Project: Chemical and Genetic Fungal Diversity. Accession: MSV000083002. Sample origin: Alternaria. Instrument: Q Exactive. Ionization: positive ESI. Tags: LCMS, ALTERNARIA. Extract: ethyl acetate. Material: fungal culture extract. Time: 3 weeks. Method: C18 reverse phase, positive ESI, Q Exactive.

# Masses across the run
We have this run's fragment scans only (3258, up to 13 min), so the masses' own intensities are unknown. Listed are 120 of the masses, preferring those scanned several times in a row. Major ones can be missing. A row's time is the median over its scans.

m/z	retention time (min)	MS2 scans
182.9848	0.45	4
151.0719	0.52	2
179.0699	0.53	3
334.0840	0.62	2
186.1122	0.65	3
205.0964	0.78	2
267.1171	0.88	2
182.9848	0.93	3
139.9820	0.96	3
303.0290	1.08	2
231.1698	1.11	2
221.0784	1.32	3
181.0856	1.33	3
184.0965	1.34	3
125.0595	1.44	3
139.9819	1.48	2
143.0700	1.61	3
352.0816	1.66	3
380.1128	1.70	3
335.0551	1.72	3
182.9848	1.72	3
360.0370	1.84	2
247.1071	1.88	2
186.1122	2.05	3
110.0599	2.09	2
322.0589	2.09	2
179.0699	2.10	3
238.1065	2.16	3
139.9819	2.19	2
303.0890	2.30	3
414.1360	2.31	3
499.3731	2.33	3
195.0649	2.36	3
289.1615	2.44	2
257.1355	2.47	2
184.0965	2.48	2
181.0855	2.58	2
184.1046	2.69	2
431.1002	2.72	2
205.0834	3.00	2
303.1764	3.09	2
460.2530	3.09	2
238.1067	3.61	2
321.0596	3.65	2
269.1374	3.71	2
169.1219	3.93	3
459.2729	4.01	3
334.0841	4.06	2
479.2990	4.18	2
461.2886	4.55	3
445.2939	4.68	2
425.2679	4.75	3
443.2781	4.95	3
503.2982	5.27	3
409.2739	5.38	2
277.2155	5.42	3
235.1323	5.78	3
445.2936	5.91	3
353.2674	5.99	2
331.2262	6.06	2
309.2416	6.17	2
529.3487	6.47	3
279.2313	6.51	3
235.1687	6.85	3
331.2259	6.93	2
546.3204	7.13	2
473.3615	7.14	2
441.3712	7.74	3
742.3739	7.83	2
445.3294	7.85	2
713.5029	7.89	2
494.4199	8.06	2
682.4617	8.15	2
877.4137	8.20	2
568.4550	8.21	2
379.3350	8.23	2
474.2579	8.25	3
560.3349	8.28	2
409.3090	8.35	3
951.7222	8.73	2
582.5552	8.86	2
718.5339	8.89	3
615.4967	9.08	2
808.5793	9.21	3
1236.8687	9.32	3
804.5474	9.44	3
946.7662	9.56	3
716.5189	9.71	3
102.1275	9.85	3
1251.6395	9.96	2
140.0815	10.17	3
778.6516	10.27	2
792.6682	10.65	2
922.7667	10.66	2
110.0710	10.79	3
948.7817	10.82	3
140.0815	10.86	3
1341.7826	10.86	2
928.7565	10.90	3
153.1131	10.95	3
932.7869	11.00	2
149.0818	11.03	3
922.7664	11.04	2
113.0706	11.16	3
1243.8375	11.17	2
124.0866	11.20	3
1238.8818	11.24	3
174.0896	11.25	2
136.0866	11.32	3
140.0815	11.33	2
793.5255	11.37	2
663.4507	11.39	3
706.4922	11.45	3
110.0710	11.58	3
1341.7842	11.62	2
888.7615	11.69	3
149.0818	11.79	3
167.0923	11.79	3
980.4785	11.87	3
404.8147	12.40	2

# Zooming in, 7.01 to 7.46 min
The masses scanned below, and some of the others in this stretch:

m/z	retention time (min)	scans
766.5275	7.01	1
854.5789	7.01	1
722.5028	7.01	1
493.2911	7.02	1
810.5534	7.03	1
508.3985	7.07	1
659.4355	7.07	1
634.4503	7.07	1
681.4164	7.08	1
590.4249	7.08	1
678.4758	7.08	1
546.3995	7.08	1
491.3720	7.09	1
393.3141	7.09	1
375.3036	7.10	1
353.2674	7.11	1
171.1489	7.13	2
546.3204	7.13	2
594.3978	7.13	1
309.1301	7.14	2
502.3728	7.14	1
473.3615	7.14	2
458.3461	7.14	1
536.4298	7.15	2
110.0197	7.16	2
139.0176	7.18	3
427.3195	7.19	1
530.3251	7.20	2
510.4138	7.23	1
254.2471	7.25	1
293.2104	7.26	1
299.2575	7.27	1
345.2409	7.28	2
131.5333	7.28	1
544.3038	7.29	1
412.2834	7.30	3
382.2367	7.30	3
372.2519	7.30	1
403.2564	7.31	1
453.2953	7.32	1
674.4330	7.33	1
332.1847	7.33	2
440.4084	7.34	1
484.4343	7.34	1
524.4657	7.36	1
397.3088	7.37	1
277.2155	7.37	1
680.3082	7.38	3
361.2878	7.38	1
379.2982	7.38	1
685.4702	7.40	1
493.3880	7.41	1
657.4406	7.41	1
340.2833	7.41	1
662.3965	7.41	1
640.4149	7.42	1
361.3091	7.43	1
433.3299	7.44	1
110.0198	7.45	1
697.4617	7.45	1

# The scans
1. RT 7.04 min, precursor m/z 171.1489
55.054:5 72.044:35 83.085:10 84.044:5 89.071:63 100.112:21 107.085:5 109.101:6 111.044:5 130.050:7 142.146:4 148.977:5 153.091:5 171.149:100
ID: C9H19N2O+; most likely C9H18N2O as [M+H]+. No structure assigned. A better scan would help confirm this.
Assigned peaks:
  55.054 C4H7+
  72.044 C3H6NO+ loss of C6H13N
  83.085 C6H11+ loss of C3H8N2O
  84.044 C4H6NO+ loss of C5H13N
  89.071 C3H9N2O+ loss of C6H10
  100.112 C6H14N+ loss of C3H5NO
  107.085 C8H11+
  109.101 C8H13+ loss of CH6N2O
  171.149 precursor
Ranked candidates for C9H18N2O [M+H]+:
  3-Cyclohexyl-1,1-dimethylurea, CN(C)C(=O)NC1CCCCC1 (14%)
  1-Cyclohexyl-3-ethylurea, CCNC(=O)NC1CCCCC1 (3%)
  other (83%)

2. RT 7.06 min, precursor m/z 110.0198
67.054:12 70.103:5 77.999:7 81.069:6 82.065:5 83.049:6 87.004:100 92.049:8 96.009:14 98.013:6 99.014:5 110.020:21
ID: Reads as inorganic or metal-containing ion. A better scan would help confirm this.

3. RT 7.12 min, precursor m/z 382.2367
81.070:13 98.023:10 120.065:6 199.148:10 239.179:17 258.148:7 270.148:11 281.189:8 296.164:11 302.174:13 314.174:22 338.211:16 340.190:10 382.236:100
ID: Ion formula C24H32NO3+; adduct and structure open.
Assigned peaks:
  81.070 C6H9+
  98.023 C4H4NO2+
  120.065 C4H10NO3+
  199.148 C15H19+
  239.179 C18H23+
  258.148 C16H20NO2+
  270.148 C17H20NO2+
  281.189 C20H25O+
  296.164 C19H22NO2+ loss of C5H10O
  302.174 C18H24NO3+ loss of C6H8
  314.174 C19H24NO3+ loss of C5H8
  338.211 C22H28NO2+ loss of C2H4O
  340.190 C21H26NO3+ loss of C3H6
  382.236 precursor

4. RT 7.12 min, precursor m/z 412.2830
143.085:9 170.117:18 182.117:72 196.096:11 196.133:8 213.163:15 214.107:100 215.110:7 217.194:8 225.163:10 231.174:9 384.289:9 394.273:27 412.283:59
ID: Ion formula C26H38NO3+; adduct and structure open. Likely class: Prenol lipids.
Assigned peaks:
  143.085 C11H11+
  170.117 C9H16NO2+
  182.117 C10H16NO2+
  196.096 C10H14NO3+
  196.133 C11H18NO2+
  213.163 C16H21+
  217.194 C16H25+
  225.163 C17H21+
  231.174 C16H23O+
  384.289 C25H38NO2+ loss of CO
  394.273 C26H36NO2+ loss of H2O
  412.283 precursor

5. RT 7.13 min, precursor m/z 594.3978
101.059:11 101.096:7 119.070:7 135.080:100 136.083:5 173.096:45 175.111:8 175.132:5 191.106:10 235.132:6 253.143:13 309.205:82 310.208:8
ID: C33H56NO8+; most likely C33H52O8 as [M+NH4]+. No structure assigned. Likely class: Benzene and substituted derivatives.
Assigned peaks:
  101.059 C5H9O2+
  101.096 C6H13O+
  119.070 C5H11O3+
  135.080 C9H11O+
  173.096 C12H13O+
  175.111 C12H15O+
  175.132 C9H19O3+
  191.106 C12H15O2+
  235.132 C14H19O3+
  253.143 C14H21O4+
  309.205 C18H29O4+
Ranked candidates for C33H52O8 [M+NH4]+:
  CCCCOCCOCC(O)COc1ccc(C(C)(C)c2ccc(OCC(O)COCCOCCCC)cc2)cc1 (in silico) (21%)
  other (79%)

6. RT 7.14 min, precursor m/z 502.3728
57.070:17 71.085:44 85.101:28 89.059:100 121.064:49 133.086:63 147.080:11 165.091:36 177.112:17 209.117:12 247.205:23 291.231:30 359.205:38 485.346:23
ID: C27H52NO7+; most likely C27H48O7 as [M+NH4]+. No structure assigned. Likely class: Benzene and substituted derivatives.
Assigned peaks:
  57.070 C4H9+
  71.085 C5H11+
  85.101 C6H13+
  121.064 C8H9O+
  147.080 C10H11O+
  165.091 C10H13O2+
  209.117 C12H17O3+
  247.205 C17H27O+
  359.205 C18H31O7+
  485.346 C27H49O7+ loss of NH3
Ranked candidates for C27H48O7 [M+NH4]+:
  CCCCCCC(C)(C)c1ccc(OCCOCCOCCOCCOCCOCCO)cc1 (21%)
  CCCCCCCCCc1ccc(OCCOCCOCCOCCOCCOCCO)cc1 (14%)
  other (65%)

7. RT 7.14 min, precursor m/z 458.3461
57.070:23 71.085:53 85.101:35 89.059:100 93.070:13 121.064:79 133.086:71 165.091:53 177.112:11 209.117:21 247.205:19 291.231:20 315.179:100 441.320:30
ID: C25H48NO6+; most likely C25H44O6 as [M+NH4]+. No structure assigned. Likely class: Benzene and substituted derivatives.
Assigned peaks:
  57.070 C4H9+
  71.085 C5H11+
  85.101 C6H13+
  93.070 C7H9+
  121.064 C8H9O+
  165.091 C10H13O2+
  209.117 C12H17O3+
  247.205 C17H27O+
  315.179 C16H27O6+
  441.320 C25H45O6+ loss of NH3
Ranked candidates for C25H44O6 [M+NH4]+:
  CCCCCCC(C)(C)c1ccc(OCCOCCOCCOCCOCCO)cc1 (28%)
  CCCCCCCCCc1ccc(OCCOCCOCCOCCOCCO)cc1 (14%)
  other (58%)

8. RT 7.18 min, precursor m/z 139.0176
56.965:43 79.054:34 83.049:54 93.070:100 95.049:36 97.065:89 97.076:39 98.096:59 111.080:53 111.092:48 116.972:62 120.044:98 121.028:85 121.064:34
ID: Formula: undetermined. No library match.

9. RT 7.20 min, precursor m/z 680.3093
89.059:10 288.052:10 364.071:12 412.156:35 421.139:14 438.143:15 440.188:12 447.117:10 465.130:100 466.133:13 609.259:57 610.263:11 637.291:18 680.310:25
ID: Fragments with one fitting formula: 89.059 C4H9O2+. Formula: undetermined. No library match.

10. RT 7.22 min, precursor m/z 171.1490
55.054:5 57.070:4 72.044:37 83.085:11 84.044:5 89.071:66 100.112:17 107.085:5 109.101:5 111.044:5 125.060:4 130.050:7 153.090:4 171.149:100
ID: Tentatively 3-Cyclohexyl-1,1-dimethylurea, CN(C)C(=O)NC1CCCCC1 (C9H18N2O, [M+H]+).
Assigned peaks:
  55.054 C4H7+
  57.070 C4H9+
  72.044 C3H6NO+ loss of C6H13N
  83.085 C6H11+ loss of C3H8N2O
  84.044 C4H6NO+ loss of C5H13N
  89.071 C3H9N2O+ loss of C6H10
  100.112 C6H14N+ loss of C3H5NO
  107.085 C8H11+
  109.101 C8H13+ loss of CH6N2O
  171.149 precursor
Ranked candidates for C9H18N2O [M+H]+:
  3-Cyclohexyl-1,1-dimethylurea, CN(C)C(=O)NC1CCCCC1 (60%)
  other (40%)

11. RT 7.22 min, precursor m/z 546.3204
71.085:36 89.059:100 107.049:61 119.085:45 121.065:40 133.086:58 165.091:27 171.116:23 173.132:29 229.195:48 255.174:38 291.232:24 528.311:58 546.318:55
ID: Best ion formula, uncertain: C34H44NO5+.
Assigned peaks:
  71.085 C5H11+
  107.049 C7H7O+
  119.085 C9H11+
  121.065 C8H9O+
  165.091 C10H13O2+
  171.116 C13H15+
  173.132 C13H17+
  229.195 C17H25+
  255.174 C18H23O+
  291.232 C19H31O2+
  528.311 C34H42NO4+ loss of H2O
  546.318 precursor

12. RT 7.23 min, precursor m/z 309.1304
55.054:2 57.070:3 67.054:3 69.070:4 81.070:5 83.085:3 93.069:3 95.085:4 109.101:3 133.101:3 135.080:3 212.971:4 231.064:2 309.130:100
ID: C14H22NaO6+; most likely C14H22O6 as [M+Na]+. No structure assigned.
Assigned peaks:
  55.054 C4H7+
  57.070 C4H9+
  67.054 C5H7+
  69.070 C5H9+
  81.070 C6H9+
  83.085 C6H11+
  93.069 C7H9+
  95.085 C7H11+
  109.101 C8H13+
  133.101 C10H13+
  135.080 C9H11O+
  309.130 precursor

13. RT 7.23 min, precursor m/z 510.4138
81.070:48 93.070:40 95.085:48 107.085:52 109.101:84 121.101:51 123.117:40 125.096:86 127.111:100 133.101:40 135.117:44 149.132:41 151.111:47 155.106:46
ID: Ion formula C30H56NO5+; adduct and structure open.
Assigned peaks:
  81.070 C6H9+
  93.070 C7H9+
  95.085 C7H11+
  107.085 C8H11+
  109.101 C8H13+
  121.101 C9H13+
  123.117 C9H15+
  125.096 C8H13O+
  127.111 C8H15O+
  133.101 C10H13+
  135.117 C10H15+
  149.132 C11H17+
  151.111 C10H15O+
  155.106 C9H15O2+

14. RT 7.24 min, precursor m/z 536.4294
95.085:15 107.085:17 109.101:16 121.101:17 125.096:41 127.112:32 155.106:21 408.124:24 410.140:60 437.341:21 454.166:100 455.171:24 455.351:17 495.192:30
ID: Best ion formula, uncertain: C32H58NO5+.
Assigned peaks:
  95.085 C7H11+
  107.085 C8H11+
  109.101 C8H13+
  121.101 C9H13+
  125.096 C8H13O+
  127.112 C8H15O+
  155.106 C9H15O2+
  437.341 C30H45O2+
  455.351 C30H47O3+
Ranked candidates for C32H54O5 [M+NH4]+:
  24-Hydroxygeminivitamin D3, C=C1C(=CC=C2CCCC3(C)C2CCC3C(CCCC(C)(C)O)CCC(O)C(C)(C)O)CC(O)CC1O (14%)
  CC(=O)OC1CCC2(CO)C(CCC3(C)C2CCC2C(C4(C)CCC(C(C)(C)O)O4)CCC23C)C1(C)C (4%)
  other (82%)

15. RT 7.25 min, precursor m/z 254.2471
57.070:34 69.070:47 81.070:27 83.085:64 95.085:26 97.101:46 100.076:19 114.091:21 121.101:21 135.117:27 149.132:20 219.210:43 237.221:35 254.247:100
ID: C16H32NO+; most likely C16H31NO as [M+H]+. No structure assigned. Likely class: Fatty Acyls.
Assigned peaks:
  57.070 C4H9+
  69.070 C5H9+
  81.070 C6H9+
  83.085 C6H11+
  95.085 C7H11+
  97.101 C7H13+
  100.076 C5H10NO+
  114.091 C6H12NO+
  121.101 C9H13+
  135.117 C10H15+
  219.210 C16H27+ loss of H2O + NH3
  237.221 C16H29O+ loss of NH3
  254.247 precursor

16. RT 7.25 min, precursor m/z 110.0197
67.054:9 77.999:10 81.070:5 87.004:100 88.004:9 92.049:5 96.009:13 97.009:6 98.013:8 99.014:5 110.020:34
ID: Reads as inorganic or metal-containing ion. A better scan would help confirm this.

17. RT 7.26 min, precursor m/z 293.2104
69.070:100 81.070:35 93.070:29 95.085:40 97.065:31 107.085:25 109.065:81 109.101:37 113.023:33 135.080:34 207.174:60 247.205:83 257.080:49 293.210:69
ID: Ion formula C18H29O3+; adduct and structure open.
Assigned peaks:
  69.070 C5H9+
  81.070 C6H9+
  93.070 C7H9+
  95.085 C7H11+
  97.065 C6H9O+
  107.085 C8H11+
  109.065 C7H9O+
  109.101 C8H13+
  113.023 C5H5O3+
  135.080 C9H11O+
  207.174 C14H23O+ loss of C4H6O2
  247.205 C17H27O+ loss of CH2O2
  293.210 precursor

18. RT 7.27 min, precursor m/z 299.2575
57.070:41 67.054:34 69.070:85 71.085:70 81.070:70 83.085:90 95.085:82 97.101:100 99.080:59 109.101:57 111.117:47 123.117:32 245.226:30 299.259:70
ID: Ion formula C18H35O3+; adduct and structure open.
Assigned peaks:
  57.070 C4H9+
  67.054 C5H7+
  69.070 C5H9+
  71.085 C5H11+
  81.070 C6H9+
  83.085 C6H11+
  95.085 C7H11+
  97.101 C7H13+
  99.080 C6H11O+
  109.101 C8H13+
  111.117 C8H15+
  123.117 C9H15+
  245.226 C18H29+ loss of 3 H2O
  299.259 precursor

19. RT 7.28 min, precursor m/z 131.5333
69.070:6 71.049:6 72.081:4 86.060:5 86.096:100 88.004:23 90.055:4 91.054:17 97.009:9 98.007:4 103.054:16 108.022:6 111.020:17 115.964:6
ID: Formula: undetermined. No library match.

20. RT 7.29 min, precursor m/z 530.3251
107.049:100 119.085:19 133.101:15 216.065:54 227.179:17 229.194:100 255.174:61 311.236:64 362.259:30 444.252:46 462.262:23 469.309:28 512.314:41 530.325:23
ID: Ion formula C34H44NO4+; adduct and structure open.
Assigned peaks:
  107.049 C7H7O+
  119.085 C9H11+
  133.101 C10H13+
  216.065 C12H10NO3+
  227.179 C17H23+
  229.194 C17H25+
  255.174 C18H23O+
  311.236 C22H31O+
  362.259 C26H34O+•
  444.252 C29H34NO3+ loss of C5H10O
  462.262 C29H36NO4+ loss of C5H8
  469.309 C33H41O2+ loss of CH3NO2
  512.314 C34H42NO3+ loss of H2O
  530.325 precursor

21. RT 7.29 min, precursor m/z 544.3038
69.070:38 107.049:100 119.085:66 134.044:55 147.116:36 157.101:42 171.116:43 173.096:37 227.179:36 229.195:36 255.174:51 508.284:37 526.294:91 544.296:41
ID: Ion formula C34H42NO5+; adduct and structure open.
Assigned peaks:
  69.070 C5H9+
  107.049 C7H7O+
  119.085 C9H11+
  134.044 C4H8NO4+
  147.116 C11H15+
  157.101 C12H13+
  171.116 C13H15+
  173.096 C12H13O+
  227.179 C17H23+
  229.195 C17H25+
  255.174 C18H23O+
  508.284 C34H38NO3+ loss of 2 H2O
  526.294 C34H40NO4+ loss of H2O

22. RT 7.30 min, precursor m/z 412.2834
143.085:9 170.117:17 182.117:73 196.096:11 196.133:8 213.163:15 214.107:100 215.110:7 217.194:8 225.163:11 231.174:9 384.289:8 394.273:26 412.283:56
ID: Ion formula C26H38NO3+; adduct and structure open. Likely class: Prenol lipids.
Assigned peaks:
  143.085 C11H11+
  170.117 C9H16NO2+
  182.117 C10H16NO2+
  196.096 C10H14NO3+
  196.133 C11H18NO2+
  213.163 C16H21+
  217.194 C16H25+
  225.163 C17H21+
  231.174 C16H23O+
  384.289 C25H38NO2+ loss of CO
  394.273 C26H36NO2+ loss of H2O
  412.283 precursor

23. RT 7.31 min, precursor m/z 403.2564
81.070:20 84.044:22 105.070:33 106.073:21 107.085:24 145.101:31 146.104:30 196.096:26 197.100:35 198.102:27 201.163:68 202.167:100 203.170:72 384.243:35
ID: Fragments with one fitting formula: 145.101 C11H13+, 107.085 C8H11+, 105.070 C8H9+, 84.044 C4H6NO+, 81.070 C6H9+. Possible markers: 84.044 (glutamate or glutamine fragment). Formula: undetermined. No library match.

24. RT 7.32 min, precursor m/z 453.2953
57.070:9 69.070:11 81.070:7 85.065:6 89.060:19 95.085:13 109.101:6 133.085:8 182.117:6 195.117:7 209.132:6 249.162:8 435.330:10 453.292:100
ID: Fragments with one fitting formula: 133.085 C6H13O3+, 109.101 C8H13+, 95.085 C7H11+, 89.060 C4H9O2+, 85.065 C5H9O+, 81.070 C6H9+, 69.070 C5H9+, 57.070 C4H9+. Possible markers: 133.085 (polyethylene glycol unit), 89.060 (polyethylene glycol unit). Tentative formulas, best first: C24H41N2O6+, score 0.23. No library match.

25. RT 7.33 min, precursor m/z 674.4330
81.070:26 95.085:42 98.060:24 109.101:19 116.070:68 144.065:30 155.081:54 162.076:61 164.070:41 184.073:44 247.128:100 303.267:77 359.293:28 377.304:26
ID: Fragments with one fitting formula: 162.076 C6H12NO4+, 155.081 C7H11N2O2+, 144.065 C6H10NO3+, 116.070 C5H10NO2+, 109.101 C8H13+, 98.060 C5H8NO+, 95.085 C7H11+, 81.070 C6H9+. Tentative formulas, best first: C35H61N3NaO8+, score 0.18. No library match.

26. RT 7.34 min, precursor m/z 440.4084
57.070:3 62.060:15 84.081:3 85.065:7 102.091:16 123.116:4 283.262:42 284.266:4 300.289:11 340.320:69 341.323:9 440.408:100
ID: C27H54NO3+; most likely C27H53NO3 as [M+H]+. No structure assigned.
Assigned peaks:
  57.070 C4H9+
  62.060 C2H8NO+
  84.081 C5H10N+
  85.065 C5H9O+
  102.091 C5H12NO+
  123.116 C9H15+
  283.262 C18H35O2+
  300.289 C18H38NO2+
  340.320 C21H42NO2+
  440.408 precursor
Ranked candidates for C27H53NO3 [M+H]+:
  CCCCCCCCCCCCCCCC(=O)OCCN1C(C)(C)CC(O)CC1(C)C (in silico) (20%)
  other (80%)

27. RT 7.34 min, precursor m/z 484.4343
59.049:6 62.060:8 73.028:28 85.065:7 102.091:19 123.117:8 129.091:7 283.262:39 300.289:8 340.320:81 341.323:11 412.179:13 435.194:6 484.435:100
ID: Best ion formula, uncertain: C29H58NO4+.
Assigned peaks:
  59.049 C3H7O+
  62.060 C2H8NO+
  73.028 C3H5O2+
  85.065 C5H9O+
  102.091 C5H12NO+
  123.117 C9H15+
  129.091 C7H13O2+
  283.262 C18H35O2+
  300.289 C18H38NO2+
  340.320 C21H42NO2+
  484.435 precursor

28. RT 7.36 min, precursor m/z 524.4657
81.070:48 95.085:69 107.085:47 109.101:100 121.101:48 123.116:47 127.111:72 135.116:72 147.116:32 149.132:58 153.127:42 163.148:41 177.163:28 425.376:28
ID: Best ion formula, uncertain: C32H62NO4+.
Assigned peaks:
  81.070 C6H9+
  95.085 C7H11+
  107.085 C8H11+
  109.101 C8H13+
  121.101 C9H13+
  123.116 C9H15+
  127.111 C8H15O+
  135.116 C10H15+
  147.116 C11H15+
  149.132 C11H17+
  153.127 C10H17O+
  163.148 C12H19+
  177.163 C13H21+
  425.376 C30H49O+

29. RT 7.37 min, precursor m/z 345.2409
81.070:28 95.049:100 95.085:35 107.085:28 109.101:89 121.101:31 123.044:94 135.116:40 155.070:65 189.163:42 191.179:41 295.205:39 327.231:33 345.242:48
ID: Ion formula C22H33O3+; adduct and structure open. Likely class: Prenol lipids. Possibly formed in the source.
Assigned peaks:
  81.070 C6H9+
  95.049 C6H7O+
  95.085 C7H11+
  107.085 C8H11+
  109.101 C8H13+
  121.101 C9H13+
  123.044 C7H7O2+
  135.116 C10H15+
  155.070 C8H11O3+
  189.163 C14H21+
  191.179 C14H23+
  295.205 C21H27O+
  327.231 C22H31O2+ loss of H2O
  345.242 precursor

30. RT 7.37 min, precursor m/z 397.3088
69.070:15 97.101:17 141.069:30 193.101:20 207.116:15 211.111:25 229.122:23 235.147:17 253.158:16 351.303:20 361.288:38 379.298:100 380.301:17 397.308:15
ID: Ion formula C27H41O2+; adduct and structure open.
Assigned peaks:
  69.070 C5H9+
  97.101 C7H13+
  141.069 C11H9+
  193.101 C15H13+
  207.116 C16H15+
  211.111 C15H15O+
  229.122 C15H17O2+
  253.158 C18H21O+
  351.303 C26H39+ loss of CH2O2
  361.288 C27H37+ loss of 2 H2O
  379.298 C27H39O+ loss of H2O
  397.308 precursor

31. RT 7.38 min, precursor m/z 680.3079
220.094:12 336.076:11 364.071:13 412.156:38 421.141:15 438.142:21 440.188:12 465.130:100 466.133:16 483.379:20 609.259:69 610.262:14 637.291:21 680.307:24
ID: Formula: undetermined. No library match.

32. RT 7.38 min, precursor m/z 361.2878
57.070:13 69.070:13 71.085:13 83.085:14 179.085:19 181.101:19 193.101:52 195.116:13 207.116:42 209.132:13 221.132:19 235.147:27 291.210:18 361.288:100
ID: Best ion formula, uncertain: C27H37+.
Assigned peaks:
  57.070 C4H9+
  69.070 C5H9+
  71.085 C5H11+
  83.085 C6H11+
  179.085 C14H11+
  181.101 C14H13+
  193.101 C15H13+
  195.116 C15H15+
  207.116 C16H15+
  209.132 C16H17+
  221.132 C17H17+
  235.147 C18H19+
  291.210 C22H27+ loss of C5H10
  361.288 precursor

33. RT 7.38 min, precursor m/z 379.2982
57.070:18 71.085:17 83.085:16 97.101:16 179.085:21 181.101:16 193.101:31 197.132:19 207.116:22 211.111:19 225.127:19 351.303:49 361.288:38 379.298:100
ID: Ion formula C27H39O+; adduct and structure open.
Assigned peaks:
  57.070 C4H9+
  71.085 C5H11+
  83.085 C6H11+
  97.101 C7H13+
  179.085 C14H11+
  181.101 C14H13+
  193.101 C15H13+
  197.132 C15H17+
  207.116 C16H15+
  211.111 C15H15O+
  225.127 C16H17O+
  351.303 C26H39+ loss of CO
  361.288 C27H37+ loss of H2O
  379.298 precursor

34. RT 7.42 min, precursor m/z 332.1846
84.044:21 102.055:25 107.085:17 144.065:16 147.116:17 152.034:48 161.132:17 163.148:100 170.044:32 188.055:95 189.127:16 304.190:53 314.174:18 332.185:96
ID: Ion formula C19H26NO4+; adduct and structure open.
Assigned peaks:
  84.044 C4H6NO+
  102.055 C4H8NO2+
  107.085 C8H11+
  144.065 C6H10NO3+
  147.116 C11H15+
  152.034 C7H6NO3+
  161.132 C12H17+
  163.148 C12H19+
  170.044 C7H8NO4+
  189.127 C13H17O+
  304.190 C18H26NO3+ loss of CO
  314.174 C19H24NO3+ loss of H2O
  332.185 precursor

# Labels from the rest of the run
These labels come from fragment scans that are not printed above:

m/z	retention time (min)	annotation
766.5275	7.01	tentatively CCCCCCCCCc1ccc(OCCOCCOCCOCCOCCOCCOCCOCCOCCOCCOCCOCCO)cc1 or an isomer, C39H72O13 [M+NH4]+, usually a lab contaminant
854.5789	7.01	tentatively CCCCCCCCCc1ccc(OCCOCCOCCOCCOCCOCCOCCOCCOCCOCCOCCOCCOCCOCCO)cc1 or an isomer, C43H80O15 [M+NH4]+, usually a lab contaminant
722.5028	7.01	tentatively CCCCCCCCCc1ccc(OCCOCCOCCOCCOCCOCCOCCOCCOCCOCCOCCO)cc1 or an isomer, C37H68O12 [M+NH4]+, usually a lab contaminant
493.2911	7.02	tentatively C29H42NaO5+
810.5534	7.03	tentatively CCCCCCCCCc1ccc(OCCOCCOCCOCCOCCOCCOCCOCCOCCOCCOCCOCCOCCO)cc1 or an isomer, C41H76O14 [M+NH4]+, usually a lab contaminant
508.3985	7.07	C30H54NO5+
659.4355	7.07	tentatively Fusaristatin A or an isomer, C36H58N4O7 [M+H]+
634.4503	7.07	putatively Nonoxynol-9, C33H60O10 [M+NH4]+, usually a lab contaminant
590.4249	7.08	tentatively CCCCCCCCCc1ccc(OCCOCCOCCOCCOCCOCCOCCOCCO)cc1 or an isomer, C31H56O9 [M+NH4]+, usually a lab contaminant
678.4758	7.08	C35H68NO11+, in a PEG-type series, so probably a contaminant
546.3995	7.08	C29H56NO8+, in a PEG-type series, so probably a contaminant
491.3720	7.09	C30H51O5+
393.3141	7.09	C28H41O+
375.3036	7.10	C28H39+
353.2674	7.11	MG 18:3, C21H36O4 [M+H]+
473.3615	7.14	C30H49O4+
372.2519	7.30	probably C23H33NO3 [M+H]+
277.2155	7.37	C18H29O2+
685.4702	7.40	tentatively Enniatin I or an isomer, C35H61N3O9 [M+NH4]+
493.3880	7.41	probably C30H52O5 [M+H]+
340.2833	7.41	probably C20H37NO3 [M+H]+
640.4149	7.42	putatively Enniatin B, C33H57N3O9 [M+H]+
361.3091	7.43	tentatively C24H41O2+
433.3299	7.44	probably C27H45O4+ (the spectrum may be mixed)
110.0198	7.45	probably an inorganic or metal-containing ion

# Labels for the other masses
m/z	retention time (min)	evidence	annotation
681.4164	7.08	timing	probably [M+Na]+ of the molecule that gives 659.4355 (tentatively Fusaristatin A or an isomer)
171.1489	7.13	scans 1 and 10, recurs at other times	tentatively 3-Cyclohexyl-1,1-dimethylurea, C9H18N2O [M+H]+ (perhaps background, or a peak's tail)
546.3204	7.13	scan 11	tentatively C34H44NO5+
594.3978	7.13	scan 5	probably C33H52O8 [M+NH4]+
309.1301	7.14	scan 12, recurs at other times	probably C14H22O6 [M+Na]+ (perhaps background, or a peak's tail)
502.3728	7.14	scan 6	probably C27H48O7 [M+NH4]+, in a PEG-type series, so probably a contaminant
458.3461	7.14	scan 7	probably C25H44O6 [M+NH4]+, in a PEG-type series, so probably a contaminant
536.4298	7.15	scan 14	tentatively C32H58NO5+
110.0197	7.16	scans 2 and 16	probably an inorganic or metal-containing ion
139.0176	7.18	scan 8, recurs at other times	unknown (perhaps background, or a peak's tail)
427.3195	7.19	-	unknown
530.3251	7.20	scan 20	C34H44NO4+
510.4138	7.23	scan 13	C30H56NO5+
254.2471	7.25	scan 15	probably C16H31NO [M+H]+
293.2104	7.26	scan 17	C18H29O3+
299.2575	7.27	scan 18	C18H35O3+
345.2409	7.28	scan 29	C22H33O3+
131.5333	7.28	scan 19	unknown
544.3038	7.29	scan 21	C34H42NO5+
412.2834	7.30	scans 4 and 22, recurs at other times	C26H38NO3+ (perhaps background, or a peak's tail)
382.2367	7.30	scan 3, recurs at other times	C24H32NO3+ (perhaps background, or a peak's tail)
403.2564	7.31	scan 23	unknown
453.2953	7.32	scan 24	unknown
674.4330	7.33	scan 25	unknown
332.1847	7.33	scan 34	C19H26NO4+
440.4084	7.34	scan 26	probably C27H53NO3 [M+H]+
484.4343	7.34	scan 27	tentatively C29H58NO4+
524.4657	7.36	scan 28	tentatively C32H62NO4+
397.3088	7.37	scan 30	C27H41O2+
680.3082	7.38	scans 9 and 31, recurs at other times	unknown (perhaps background, or a peak's tail)
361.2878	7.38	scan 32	tentatively C27H37+
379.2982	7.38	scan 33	C27H39O+
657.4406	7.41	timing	probably [M+NH4]+ of the molecule that gives 640.4149 (putatively Enniatin B)
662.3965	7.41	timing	probably [M+Na]+ of the molecule that gives 640.4149 (putatively Enniatin B)
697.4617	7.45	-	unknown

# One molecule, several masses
- At 7.07 min, 2 masses probably come from one molecule, tentatively Fusaristatin A or an isomer (C36H58N4O7): 659.4355 [M+H]+ and 681.4164 [M+Na]+.
- At 7.42 min, 3 masses probably come from one molecule, putatively Enniatin B (C33H57N3O9): 640.4149 [M+H]+, 662.3965 [M+Na]+ and 657.4406 [M+NH4]+.